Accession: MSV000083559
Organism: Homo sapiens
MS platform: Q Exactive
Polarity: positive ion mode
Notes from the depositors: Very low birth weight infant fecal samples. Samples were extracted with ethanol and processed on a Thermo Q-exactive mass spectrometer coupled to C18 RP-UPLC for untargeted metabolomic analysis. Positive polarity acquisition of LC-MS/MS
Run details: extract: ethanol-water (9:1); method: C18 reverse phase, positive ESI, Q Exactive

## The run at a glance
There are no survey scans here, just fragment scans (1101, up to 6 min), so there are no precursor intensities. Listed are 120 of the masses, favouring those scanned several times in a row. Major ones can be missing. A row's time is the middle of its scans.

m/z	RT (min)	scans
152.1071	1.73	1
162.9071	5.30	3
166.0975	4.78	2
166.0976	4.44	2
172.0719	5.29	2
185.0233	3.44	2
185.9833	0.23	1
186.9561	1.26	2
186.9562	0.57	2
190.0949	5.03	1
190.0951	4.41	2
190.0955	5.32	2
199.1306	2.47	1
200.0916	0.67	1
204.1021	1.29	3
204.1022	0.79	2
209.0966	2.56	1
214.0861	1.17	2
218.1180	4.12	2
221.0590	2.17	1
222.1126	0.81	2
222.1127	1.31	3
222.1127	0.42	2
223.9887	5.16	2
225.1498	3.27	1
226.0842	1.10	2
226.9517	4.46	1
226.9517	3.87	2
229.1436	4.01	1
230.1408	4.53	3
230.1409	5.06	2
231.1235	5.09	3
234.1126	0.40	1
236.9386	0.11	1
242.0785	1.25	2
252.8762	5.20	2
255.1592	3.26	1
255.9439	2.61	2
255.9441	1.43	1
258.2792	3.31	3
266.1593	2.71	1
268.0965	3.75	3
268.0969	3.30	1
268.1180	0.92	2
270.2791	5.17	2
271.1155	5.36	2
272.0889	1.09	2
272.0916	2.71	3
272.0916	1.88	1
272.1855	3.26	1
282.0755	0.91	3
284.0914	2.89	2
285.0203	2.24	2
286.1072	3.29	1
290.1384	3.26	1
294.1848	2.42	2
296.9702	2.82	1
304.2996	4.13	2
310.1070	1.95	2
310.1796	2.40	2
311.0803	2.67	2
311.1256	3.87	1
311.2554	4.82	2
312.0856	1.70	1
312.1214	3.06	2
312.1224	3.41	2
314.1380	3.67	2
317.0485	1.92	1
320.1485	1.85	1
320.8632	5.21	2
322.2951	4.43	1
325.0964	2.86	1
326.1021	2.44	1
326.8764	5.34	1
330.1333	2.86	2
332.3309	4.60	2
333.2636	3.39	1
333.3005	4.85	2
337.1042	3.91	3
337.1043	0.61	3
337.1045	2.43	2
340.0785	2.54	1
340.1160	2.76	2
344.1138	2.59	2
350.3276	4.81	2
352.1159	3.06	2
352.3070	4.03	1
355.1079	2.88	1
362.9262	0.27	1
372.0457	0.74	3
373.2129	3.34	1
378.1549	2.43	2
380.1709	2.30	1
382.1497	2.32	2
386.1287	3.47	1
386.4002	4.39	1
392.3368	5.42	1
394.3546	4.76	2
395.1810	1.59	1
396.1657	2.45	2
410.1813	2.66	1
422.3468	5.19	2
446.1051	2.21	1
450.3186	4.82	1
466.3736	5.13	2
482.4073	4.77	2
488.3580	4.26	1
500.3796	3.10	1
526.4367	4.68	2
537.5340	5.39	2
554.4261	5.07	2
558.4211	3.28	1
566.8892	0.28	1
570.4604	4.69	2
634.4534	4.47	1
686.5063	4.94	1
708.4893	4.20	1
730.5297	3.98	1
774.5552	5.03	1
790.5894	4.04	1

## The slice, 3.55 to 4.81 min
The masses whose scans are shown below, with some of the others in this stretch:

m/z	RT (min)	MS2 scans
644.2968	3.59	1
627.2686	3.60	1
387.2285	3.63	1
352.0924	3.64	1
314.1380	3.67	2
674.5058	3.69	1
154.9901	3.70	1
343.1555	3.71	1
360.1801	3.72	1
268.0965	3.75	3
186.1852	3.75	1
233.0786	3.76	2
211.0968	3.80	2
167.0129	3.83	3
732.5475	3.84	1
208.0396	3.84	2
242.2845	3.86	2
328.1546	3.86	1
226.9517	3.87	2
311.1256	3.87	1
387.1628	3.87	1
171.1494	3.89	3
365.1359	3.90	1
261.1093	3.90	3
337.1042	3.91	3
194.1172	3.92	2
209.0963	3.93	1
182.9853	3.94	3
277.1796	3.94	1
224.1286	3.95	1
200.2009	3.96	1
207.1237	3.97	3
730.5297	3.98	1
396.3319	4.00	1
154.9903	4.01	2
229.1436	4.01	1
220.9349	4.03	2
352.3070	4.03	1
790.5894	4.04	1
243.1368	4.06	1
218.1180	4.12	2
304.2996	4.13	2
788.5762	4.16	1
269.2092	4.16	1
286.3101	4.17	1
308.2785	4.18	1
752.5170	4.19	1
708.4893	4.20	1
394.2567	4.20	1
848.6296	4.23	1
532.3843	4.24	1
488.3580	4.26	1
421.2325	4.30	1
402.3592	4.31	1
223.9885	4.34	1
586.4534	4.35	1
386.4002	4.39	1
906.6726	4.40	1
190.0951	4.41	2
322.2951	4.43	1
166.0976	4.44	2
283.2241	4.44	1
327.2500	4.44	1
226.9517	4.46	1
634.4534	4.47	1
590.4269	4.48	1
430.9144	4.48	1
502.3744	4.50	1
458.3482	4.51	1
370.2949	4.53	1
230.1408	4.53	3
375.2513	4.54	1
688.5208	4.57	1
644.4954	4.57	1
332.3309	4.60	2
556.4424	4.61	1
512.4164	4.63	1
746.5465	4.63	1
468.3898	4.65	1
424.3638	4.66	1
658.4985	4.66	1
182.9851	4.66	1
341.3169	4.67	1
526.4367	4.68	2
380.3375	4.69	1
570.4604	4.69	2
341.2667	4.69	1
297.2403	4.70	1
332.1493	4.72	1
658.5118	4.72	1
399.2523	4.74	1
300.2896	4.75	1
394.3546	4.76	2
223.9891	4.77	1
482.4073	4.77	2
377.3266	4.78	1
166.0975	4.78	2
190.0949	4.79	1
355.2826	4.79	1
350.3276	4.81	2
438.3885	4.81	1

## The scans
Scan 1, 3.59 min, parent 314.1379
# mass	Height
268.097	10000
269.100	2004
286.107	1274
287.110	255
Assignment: [M+H]+ of C18H19NO4, probably Coumarin 314, CCOC(=O)c1cc2cc3c4c(c2oc1=O)CCCN4CCC3. Class: Coumarins and derivatives.
Possible structures for C18H19NO4 [M+H]+ (probability): Coumarin 314, CCOC(=O)c1cc2cc3c4c(c2oc1=O)CCCN4CCC3 0.88; other 0.12
Peak formulas, by exact mass: 286.107 C16H16NO4+; 268.097 C16H14NO3+

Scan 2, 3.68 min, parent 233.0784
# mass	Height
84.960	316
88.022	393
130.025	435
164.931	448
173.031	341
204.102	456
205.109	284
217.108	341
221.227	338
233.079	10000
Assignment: Ion formula C11H14NaO4+; adduct and structure open. Another ion of the same compound would help confirm this.

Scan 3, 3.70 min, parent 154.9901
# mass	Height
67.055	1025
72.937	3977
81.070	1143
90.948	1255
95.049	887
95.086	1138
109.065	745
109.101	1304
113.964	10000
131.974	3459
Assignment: Reads as iron adduct ion (FeC4H7N2O+).

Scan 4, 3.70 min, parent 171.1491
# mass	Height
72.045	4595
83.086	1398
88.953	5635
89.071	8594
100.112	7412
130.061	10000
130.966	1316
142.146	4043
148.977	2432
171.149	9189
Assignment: C9H19N2O+; most likely C9H18N2O as [M+H]+. No structure assigned.
Possible structures for C9H18N2O [M+H]+ (probability): 2-amino-N-cyclohexylpropanamide, CC(N)C(=O)NC1CCCCC1 0.25; 1-Cyclohexyl-3-ethylurea, CCNC(=O)NC1CCCCC1 0.12; other 0.63
Peak formulas, by exact mass: 171.149 C9H19N2O+ (precursor); 100.112 C6H14N+; 89.071 C3H9N2O+; 83.086 C6H11+; 72.045 C3H6NO+

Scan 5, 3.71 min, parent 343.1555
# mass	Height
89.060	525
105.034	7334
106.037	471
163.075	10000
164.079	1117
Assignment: Tentatively Di(propylene glycol) dibenzoate, CC(COCC(C)OC(=O)c1ccccc1)OC(=O)c1ccccc1 (C20H22O5, [M+H]+). Class: Benzene and substituted derivatives.
Possible structures for C20H22O5 [M+H]+ (probability): Di(propylene glycol) dibenzoate, CC(COCC(C)OC(=O)c1ccccc1)OC(=O)c1ccccc1 0.61; 2-(2-benzoyloxypropoxy)propyl benzoate, CC(COC(=O)c1ccccc1)OCC(C)OC(=O)c1ccccc1 0.11; 3-(3-benzoyloxypropoxy)propyl benzoate, O=C(OCCCOCCCOC(=O)c1ccccc1)c1ccccc1 0.10; 2-(1-benzoyloxypropan-2-yloxy)propyl benzoate, CC(COC(=O)c1ccccc1)OC(C)COC(=O)c1ccccc1 0.09; other 0.09
Peak formulas, by exact mass: 163.075 C10H11O2+; 105.034 C7H5O+

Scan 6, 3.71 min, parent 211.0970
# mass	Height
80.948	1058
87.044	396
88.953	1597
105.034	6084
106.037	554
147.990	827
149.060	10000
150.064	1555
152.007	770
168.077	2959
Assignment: [M+H]+ of C11H14O4, probably 2-(2-Hydroxyethoxy)ethyl benzoate, O=C(OCCOCCO)c1ccccc1. Class: Benzene and substituted derivatives.
Possible structures for C11H14O4 [M+H]+ (probability): 2-(2-Hydroxyethoxy)ethyl benzoate, O=C(OCCOCCO)c1ccccc1 0.73; other 0.27
Peak formulas, by exact mass: 149.060 C9H9O2+ (*CCOC(=O)c1ccccc1); 105.034 C7H5O+ benzoyl

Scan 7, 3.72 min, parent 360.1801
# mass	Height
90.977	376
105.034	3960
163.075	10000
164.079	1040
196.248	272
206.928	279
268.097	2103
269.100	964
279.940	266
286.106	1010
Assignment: Ion formula C20H26NO5+; adduct and structure open. A better scan would help confirm this.
Peak formulas, by exact mass: 163.075 C10H11O2+; 105.034 C7H5O+

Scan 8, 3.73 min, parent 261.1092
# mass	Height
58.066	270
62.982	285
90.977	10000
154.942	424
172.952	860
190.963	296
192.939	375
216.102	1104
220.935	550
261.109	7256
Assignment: Ion formula C13H18NaO4+; adduct and structure open. Another ion of the same compound would help confirm this. Some main peaks are unassigned, so the spectrum may be mixed.

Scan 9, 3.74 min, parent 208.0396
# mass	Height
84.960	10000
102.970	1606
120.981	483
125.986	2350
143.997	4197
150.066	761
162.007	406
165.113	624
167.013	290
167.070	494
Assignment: Reads as calcium adduct ion (CaC7H10N3O2+).

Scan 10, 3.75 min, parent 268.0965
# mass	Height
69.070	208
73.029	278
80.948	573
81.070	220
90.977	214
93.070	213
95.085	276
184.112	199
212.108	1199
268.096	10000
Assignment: Ion formula probably C16H14NO3+.

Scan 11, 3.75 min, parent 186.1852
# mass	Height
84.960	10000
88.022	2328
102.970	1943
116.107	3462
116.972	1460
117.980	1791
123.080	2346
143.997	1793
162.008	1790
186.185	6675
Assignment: C11H24NO+; most likely C11H23NO as [M+H]+. No structure assigned. Some main peaks are unassigned, so the spectrum may be mixed.

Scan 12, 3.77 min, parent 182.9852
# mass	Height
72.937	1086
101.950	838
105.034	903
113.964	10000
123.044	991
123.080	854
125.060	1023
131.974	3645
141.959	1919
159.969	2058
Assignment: Reads as iron adduct ion (FeC5H7N2O2+). A better scan would help confirm this.

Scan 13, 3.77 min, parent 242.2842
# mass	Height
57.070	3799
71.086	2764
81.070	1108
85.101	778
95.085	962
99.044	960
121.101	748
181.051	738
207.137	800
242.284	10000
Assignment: Ion formula C16H36N+; adduct and structure open.

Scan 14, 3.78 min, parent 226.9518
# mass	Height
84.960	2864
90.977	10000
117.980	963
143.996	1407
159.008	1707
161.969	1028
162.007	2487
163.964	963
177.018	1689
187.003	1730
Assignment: Reads as salt cluster ion.

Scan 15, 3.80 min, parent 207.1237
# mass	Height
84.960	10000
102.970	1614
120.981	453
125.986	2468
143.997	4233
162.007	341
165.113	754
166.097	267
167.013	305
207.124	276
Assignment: Ion formula probably C10H15N4O+. The call may need more than this one scan. Some main peaks are unassigned, so the spectrum may be mixed.

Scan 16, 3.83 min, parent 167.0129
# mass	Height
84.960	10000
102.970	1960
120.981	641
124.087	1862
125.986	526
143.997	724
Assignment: Reads as calcium adduct ion (CaC5H7N2O2+).

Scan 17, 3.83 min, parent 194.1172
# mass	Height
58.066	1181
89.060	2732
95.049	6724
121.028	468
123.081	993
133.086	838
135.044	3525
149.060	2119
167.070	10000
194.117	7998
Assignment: Ion formula probably C11H16NO2+.
Peak formulas, by exact mass: 194.117 C11H16NO2+ (precursor); 149.060 C9H9O2+; 135.044 C8H7O2+; 123.081 C8H11O+; 121.028 C7H5O2+; 95.049 C6H7O+; 58.066 C3H8N+

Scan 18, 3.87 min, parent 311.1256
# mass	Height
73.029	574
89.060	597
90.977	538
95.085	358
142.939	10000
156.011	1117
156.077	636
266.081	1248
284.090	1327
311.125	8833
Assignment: By mass alone: 89.060 C4H9O2+, 73.029 C3H5O2+.

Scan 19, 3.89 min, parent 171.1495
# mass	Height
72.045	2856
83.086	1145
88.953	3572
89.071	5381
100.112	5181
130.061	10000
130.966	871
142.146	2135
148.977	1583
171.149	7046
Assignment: C9H19N2O+; most likely C9H18N2O as [M+H]+. No structure assigned.
Possible structures for C9H18N2O [M+H]+ (probability): 2-amino-N-cyclohexylpropanamide, CC(N)C(=O)NC1CCCCC1 0.25; 1-Cyclohexyl-3-ethylurea, CCNC(=O)NC1CCCCC1 0.12; other 0.63
Peak formulas, by exact mass: 171.149 C9H19N2O+ (precursor); 100.112 C6H14N+; 89.071 C3H9N2O+; 83.086 C6H11+; 72.045 C3H6NO+

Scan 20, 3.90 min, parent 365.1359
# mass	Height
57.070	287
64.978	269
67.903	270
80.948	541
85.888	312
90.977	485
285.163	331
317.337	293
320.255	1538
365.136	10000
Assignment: Ion formula probably C20H22NaO5+. Another ion of the same compound would help confirm this.

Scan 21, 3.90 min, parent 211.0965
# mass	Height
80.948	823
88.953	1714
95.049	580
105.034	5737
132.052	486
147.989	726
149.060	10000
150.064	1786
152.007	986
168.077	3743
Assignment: [M+H]+ of C11H14O4, probably 2-(2-Hydroxyethoxy)ethyl benzoate, O=C(OCCOCCO)c1ccccc1. Class: Benzene and substituted derivatives.
Possible structures for C11H14O4 [M+H]+ (probability): 2-(2-Hydroxyethoxy)ethyl benzoate, O=C(OCCOCCO)c1ccccc1 0.72; other 0.28
Peak formulas, by exact mass: 149.060 C9H9O2+ (*CCOC(=O)c1ccccc1); 105.034 C7H5O+ benzoyl; 95.049 C6H7O+

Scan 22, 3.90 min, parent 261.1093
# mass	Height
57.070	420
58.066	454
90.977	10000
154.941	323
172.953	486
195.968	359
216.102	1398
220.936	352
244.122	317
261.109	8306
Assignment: Reads as inorganic or metal-containing ion.

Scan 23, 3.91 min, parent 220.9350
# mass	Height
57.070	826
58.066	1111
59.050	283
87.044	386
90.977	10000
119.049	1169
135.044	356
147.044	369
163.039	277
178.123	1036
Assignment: Unknown.

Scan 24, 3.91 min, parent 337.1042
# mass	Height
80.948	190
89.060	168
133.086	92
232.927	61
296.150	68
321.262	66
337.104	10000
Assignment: Ion formula C18H18NaO5+; adduct and structure open. Another ion of the same compound would help confirm this.

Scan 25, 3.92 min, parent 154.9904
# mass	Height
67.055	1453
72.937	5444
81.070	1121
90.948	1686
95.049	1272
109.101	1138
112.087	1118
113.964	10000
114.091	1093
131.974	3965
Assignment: Reads as iron adduct ion (FeC4H7N2O+).

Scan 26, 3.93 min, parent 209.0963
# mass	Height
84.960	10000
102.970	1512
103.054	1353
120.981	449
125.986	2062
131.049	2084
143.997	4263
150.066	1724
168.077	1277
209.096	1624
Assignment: Reads as calcium adduct ion (CaC9H17N2O+).

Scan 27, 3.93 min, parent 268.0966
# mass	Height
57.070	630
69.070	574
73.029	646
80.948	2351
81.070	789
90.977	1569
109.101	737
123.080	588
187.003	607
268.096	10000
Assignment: Ion formula probably C16H14NO3+. A better scan would help confirm this.

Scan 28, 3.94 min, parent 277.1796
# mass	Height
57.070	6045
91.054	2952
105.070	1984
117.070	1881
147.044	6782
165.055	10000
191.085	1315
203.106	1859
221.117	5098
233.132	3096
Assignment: [M+H]+ of C17H24O3; a weak lead is 3,5-Di-tert-butyl-4-hydroxycinnamic acid, (E)-, CC(C)(C)c1cc(C=CC(=O)O)cc(C(C)(C)C)c1O or something close to it. Class: Cinnamic acids and derivatives.
Possible structures for C17H24O3 [M+H]+ (probability): 3,5-Di-tert-butyl-4-hydroxycinnamic acid, (E)-, CC(C)(C)c1cc(C=CC(=O)O)cc(C(C)(C)C)c1O 0.42; 6,8-ditert-butyl-2-hydroxy-2,3-dihydrochromen-4-one, CC(C)(C)c1cc2c(c(C(C)(C)C)c1)OC(O)CC2=O 0.04; other 0.54
Peak formulas, by exact mass: 221.117 C13H17O3+; 203.106 C13H15O2+; 165.055 C9H9O3+; 147.044 C9H7O2+; 117.070 C9H9+; 105.070 C8H9+; 91.054 C7H7+; 57.070 C4H9+

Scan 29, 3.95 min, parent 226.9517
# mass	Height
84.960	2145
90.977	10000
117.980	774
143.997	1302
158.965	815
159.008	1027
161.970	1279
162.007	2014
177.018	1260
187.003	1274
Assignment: Reads as salt cluster ion.

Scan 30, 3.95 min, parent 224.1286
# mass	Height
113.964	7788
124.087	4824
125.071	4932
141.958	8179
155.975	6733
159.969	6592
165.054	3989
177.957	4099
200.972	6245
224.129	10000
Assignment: Ion formula probably C12H18NO3+. The call may need more than this one scan. Some main peaks are unassigned, so the spectrum may be mixed.

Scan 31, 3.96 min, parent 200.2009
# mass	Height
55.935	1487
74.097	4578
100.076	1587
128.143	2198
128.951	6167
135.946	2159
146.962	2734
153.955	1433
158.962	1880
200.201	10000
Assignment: C12H26NO+; most likely C12H25NO as [M+H]+. No structure assigned.

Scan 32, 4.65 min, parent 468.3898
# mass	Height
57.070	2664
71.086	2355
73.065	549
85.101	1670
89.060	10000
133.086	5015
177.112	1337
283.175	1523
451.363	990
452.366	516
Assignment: [M+NH4]+ of C24H50O7; a weak lead is Hexaethylene glycol monododecyl ether, CCCCCCCCCCCCOCCOCCOCCOCCOCCOCCO or something close to it. Class: Organooxygen compounds.
Peak formulas, by exact mass: 451.363 C24H51O7+; 283.175 C12H27O7+; 85.101 C6H13+; 73.065 C4H9O+; 71.086 C5H11+; 57.070 C4H9+

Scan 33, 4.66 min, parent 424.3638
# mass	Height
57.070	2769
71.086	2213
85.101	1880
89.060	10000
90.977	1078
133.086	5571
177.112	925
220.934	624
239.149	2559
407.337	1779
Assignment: [M+NH4]+ of C22H46O6; a weak lead is Laureth-5, CCCCCCCCCCCCOCCOCCOCCOCCOCCO or something close to it. Class: Organooxygen compounds.
Peak formulas, by exact mass: 407.337 C22H47O6+; 239.149 C10H23O6+; 85.101 C6H13+; 71.086 C5H11+; 57.070 C4H9+

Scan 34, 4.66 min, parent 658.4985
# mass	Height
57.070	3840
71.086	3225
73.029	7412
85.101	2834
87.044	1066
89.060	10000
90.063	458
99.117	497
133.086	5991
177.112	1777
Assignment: By mass alone: 89.060 C4H9O2+, 87.044 C4H7O2+, 85.101 C6H13+, 73.029 C3H5O2+, 71.086 C5H11+, 57.070 C4H9+.

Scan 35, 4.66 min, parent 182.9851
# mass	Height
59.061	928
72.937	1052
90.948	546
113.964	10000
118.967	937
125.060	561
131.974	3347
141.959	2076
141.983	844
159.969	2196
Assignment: Reads as inorganic or metal-containing ion.

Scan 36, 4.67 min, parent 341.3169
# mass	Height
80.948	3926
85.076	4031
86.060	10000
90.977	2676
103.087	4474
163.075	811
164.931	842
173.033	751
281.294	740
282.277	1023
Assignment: Ion formula probably C20H41N2O2+. Another ion of the same compound would help confirm this.
Peak formulas, by exact mass: 281.294 C18H37N2+; 103.087 C4H11N2O+; 86.060 C4H8NO+; 85.076 C4H9N2+

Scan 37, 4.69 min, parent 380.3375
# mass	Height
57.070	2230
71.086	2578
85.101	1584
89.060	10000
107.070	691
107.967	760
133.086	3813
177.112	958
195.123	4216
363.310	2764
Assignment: [M+NH4]+ of C20H42O5; a weak lead is 3,6,9,12-Tetraoxatetracosan-1-ol, CCCCCCCCCCCCOCCOCCOCCOCCO or something close to it. Class: Organooxygen compounds.
Peak formulas, by exact mass: 363.310 C20H43O5+; 195.123 C8H19O5+; 107.070 C4H11O3+; 85.101 C6H13+; 71.086 C5H11+; 57.070 C4H9+

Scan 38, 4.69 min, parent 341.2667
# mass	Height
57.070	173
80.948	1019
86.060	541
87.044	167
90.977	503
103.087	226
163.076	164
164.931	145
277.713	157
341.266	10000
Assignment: Ion formula C18H38NaO4+; adduct and structure open. Another ion of the same compound would help confirm this.

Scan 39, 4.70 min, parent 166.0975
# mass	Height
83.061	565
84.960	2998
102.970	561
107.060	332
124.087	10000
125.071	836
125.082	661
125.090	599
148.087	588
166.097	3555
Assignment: C8H12N3O+; most likely C8H11N3O as [M+H]+. No structure assigned.
Possible structures for C8H11N3O [M+H]+ (probability): N-(2,4-diaminophenyl)acetamide, CC(=O)Nc1ccc(N)cc1N 0.08; CC(=O)Nc1cnc(C)nc1C (in silico) 0.05; N-(2,5-dimethylpyrimidin-4-yl)acetamide, CC(=O)Nc1nc(C)ncc1C (in silico) 0.03; other 0.84
Peak formulas, by exact mass: 166.097 C8H12N3O+ (precursor); 148.087 C8H10N3+; 125.071 C6H9N2O+; 124.087 C6H10N3+; 83.061 C4H7N2+

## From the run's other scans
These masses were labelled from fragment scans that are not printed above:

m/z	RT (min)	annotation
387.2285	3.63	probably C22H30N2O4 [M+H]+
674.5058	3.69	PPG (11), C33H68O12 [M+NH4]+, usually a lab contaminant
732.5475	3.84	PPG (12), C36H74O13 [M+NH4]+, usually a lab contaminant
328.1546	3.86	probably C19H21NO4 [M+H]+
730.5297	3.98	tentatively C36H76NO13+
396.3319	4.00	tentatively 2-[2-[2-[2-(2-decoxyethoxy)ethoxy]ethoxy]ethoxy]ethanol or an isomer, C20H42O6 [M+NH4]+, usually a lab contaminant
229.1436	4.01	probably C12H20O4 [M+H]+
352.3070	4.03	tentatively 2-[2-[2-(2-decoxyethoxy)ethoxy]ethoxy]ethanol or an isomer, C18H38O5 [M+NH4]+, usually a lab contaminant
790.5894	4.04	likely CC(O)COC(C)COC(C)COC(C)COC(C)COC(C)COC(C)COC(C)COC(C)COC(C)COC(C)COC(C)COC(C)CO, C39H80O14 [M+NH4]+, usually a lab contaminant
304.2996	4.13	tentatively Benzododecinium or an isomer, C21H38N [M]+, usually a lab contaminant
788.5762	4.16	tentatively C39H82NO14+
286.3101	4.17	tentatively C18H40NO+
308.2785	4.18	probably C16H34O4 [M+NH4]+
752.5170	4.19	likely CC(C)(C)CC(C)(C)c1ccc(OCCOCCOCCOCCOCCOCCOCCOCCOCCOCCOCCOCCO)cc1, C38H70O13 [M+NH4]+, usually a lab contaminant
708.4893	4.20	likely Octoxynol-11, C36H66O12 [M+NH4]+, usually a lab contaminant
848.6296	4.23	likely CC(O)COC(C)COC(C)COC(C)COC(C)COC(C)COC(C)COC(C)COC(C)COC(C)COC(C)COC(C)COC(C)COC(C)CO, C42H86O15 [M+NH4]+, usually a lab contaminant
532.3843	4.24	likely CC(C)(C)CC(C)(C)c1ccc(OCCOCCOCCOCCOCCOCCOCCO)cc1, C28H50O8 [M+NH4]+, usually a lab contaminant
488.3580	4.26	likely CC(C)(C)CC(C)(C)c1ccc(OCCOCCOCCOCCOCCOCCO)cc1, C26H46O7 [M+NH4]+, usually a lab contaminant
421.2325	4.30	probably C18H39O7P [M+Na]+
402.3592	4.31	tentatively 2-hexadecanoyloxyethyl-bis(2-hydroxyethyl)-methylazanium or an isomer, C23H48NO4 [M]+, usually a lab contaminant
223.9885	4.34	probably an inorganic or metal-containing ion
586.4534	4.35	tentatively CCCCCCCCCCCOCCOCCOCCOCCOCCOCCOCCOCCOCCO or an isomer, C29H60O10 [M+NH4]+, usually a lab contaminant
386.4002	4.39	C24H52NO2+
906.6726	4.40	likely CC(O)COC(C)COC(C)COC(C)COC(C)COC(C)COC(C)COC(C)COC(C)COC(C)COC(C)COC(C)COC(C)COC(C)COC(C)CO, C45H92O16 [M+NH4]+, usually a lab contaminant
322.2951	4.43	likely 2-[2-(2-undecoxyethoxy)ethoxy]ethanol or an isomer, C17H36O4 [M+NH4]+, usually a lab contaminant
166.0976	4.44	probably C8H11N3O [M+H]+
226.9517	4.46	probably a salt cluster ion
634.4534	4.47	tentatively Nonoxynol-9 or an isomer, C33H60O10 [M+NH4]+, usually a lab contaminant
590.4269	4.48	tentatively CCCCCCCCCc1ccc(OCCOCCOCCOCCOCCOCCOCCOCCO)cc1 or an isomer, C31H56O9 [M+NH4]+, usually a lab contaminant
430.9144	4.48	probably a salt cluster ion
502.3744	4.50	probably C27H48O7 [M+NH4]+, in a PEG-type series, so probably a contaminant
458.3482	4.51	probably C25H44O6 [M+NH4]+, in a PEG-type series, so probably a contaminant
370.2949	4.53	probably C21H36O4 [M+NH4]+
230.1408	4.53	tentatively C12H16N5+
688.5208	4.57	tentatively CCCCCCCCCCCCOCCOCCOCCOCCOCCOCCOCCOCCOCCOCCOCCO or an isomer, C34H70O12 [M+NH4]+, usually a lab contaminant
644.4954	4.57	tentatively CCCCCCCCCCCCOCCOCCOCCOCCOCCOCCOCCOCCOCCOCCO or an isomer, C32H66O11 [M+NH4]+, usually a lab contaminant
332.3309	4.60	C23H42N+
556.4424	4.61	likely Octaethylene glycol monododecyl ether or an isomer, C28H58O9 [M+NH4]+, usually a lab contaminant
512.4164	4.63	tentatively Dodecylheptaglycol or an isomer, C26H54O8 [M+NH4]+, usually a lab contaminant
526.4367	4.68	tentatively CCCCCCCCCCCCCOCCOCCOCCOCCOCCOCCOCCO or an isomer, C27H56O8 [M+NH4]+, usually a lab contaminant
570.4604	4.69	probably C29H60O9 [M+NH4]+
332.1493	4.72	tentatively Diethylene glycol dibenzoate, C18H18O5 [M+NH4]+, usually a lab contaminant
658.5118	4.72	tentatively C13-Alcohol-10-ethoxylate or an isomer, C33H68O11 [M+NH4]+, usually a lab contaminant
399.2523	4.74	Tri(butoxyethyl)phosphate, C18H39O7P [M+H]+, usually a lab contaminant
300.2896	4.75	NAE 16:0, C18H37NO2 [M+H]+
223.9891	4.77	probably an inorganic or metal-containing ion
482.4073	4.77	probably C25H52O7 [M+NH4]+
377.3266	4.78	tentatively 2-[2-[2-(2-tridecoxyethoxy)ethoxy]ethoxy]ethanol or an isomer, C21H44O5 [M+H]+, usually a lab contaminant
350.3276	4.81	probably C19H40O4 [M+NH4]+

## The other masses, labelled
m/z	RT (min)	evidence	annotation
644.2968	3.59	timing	probably [2M+NH4]+ of the molecule that gives 314.1380 (likely Coumarin 314), usually a lab contaminant
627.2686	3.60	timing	probably [2M+H]+ of the molecule that gives 314.1380 (likely Coumarin 314), usually a lab contaminant
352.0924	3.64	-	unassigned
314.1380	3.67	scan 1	likely Coumarin 314, C18H19NO4 [M+H]+, usually a lab contaminant
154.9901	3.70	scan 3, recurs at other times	probably an iron adduct ion (perhaps background, or a peak's tail)
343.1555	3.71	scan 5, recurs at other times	tentatively Di(propylene glycol) dibenzoate, C20H22O5 [M+H]+, usually a lab contaminant (perhaps background, or a peak's tail)
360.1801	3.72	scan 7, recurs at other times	probably C20H26NO5+ (perhaps background, or a peak's tail)
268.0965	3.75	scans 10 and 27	tentatively C16H14NO3+
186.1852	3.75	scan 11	probably C11H23NO [M+H]+ (the spectrum may be mixed)
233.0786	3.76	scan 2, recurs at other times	probably C11H14NaO4+ (perhaps background, or a peak's tail)
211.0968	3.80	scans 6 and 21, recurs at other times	likely 2-(2-Hydroxyethoxy)ethyl benzoate, C11H14O4 [M+H]+, usually a lab contaminant (perhaps background, or a peak's tail)
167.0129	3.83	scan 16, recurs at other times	probably a calcium adduct ion (perhaps background, or a peak's tail)
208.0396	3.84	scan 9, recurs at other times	probably a calcium adduct ion (perhaps background, or a peak's tail)
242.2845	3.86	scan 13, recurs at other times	probably C16H36N+ (perhaps background, or a peak's tail)
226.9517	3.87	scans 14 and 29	probably a salt cluster ion
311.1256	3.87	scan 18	unassigned
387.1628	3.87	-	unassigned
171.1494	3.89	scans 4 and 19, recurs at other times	probably C9H18N2O [M+H]+ (perhaps background, or a peak's tail)
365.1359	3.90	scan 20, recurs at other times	tentatively C20H22NaO5+ (perhaps background, or a peak's tail)
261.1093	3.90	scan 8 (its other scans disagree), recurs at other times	probably C13H18NaO4+ (the spectrum may be mixed) (perhaps background, or a peak's tail)
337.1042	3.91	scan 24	probably C18H18NaO5+
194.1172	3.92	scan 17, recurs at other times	tentatively C11H16NO2+ (perhaps background, or a peak's tail)
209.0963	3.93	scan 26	probably a calcium adduct ion
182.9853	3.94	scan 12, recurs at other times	probably an iron adduct ion (perhaps background, or a peak's tail)
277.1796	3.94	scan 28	tentatively 3,5-Di-tert-butyl-4-hydroxycinnamic acid, (E)- or an isomer, C17H24O3 [M+H]+, usually a lab contaminant
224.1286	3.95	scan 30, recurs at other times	tentatively C12H18NO3+ (the spectrum may be mixed) (perhaps background, or a peak's tail)
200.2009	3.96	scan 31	probably C12H25NO [M+H]+
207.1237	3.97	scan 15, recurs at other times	tentatively C10H15N4O+ (the spectrum may be mixed) (perhaps background, or a peak's tail)
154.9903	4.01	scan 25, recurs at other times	probably an iron adduct ion (perhaps background, or a peak's tail)
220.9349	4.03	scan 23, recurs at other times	unassigned (perhaps background, or a peak's tail)
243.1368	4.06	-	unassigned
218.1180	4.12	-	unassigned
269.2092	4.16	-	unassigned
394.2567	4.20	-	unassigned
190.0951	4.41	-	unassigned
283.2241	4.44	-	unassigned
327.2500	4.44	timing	probably [M+Na]+ of the molecule that gives 322.2951 (likely 2-[2-(2-undecoxyethoxy)ethoxy]ethanol or an isomer), usually a lab contaminant
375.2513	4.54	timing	probably [M+Na]+ of the molecule that gives 370.2949 (C21H36O4)
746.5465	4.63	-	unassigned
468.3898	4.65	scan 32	tentatively Hexaethylene glycol monododecyl ether or an isomer, C24H50O7 [M+NH4]+, usually a lab contaminant
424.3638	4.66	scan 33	tentatively Laureth-5 or an isomer, C22H46O6 [M+NH4]+, usually a lab contaminant
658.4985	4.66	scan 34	unassigned
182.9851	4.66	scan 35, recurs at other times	probably an inorganic or metal-containing ion (perhaps background, or a peak's tail)
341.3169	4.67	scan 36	tentatively C20H41N2O2+
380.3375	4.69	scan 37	tentatively 3,6,9,12-Tetraoxatetracosan-1-ol or an isomer, C20H42O5 [M+NH4]+, usually a lab contaminant
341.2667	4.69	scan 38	probably C18H38NaO4+
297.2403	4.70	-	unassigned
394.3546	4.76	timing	probably [M+NH4]+ of the molecule that gives 377.3266 (C21H44O5), usually a lab contaminant
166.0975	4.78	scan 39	probably C8H11N3O [M+H]+
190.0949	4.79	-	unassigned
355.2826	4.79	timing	probably [M+Na]+ of the molecule that gives 350.3276 (C19H40O4)
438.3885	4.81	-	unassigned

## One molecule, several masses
- At 3.67 min, 3 masses probably come from one molecule, likely Coumarin 314 (C18H19NO4), usually a lab contaminant: 314.1380 [M+H]+, 627.2686 [2M+H]+ and 644.2968 [2M+NH4]+.
- At 4.43 min, 2 masses probably come from one molecule, likely 2-[2-(2-undecoxyethoxy)ethoxy]ethanol or an isomer (C17H36O4), usually a lab contaminant: 322.2951 [M+NH4]+ and 327.2500 [M+Na]+.
- At 4.53 min, 2 masses probably come from one molecule, C21H36O4: 370.2949 [M+NH4]+ and 375.2513 [M+Na]+.
- At 4.78 min, 2 masses probably come from one molecule, tentatively 2-[2-[2-(2-tridecoxyethoxy)ethoxy]ethoxy]ethanol or an isomer (C21H44O5), usually a lab contaminant: 377.3266 [M+H]+ and 394.3546 [M+NH4]+.
- At 4.81 min, 2 masses probably come from one molecule, C19H40O4: 350.3276 [M+NH4]+ and 355.2826 [M+Na]+.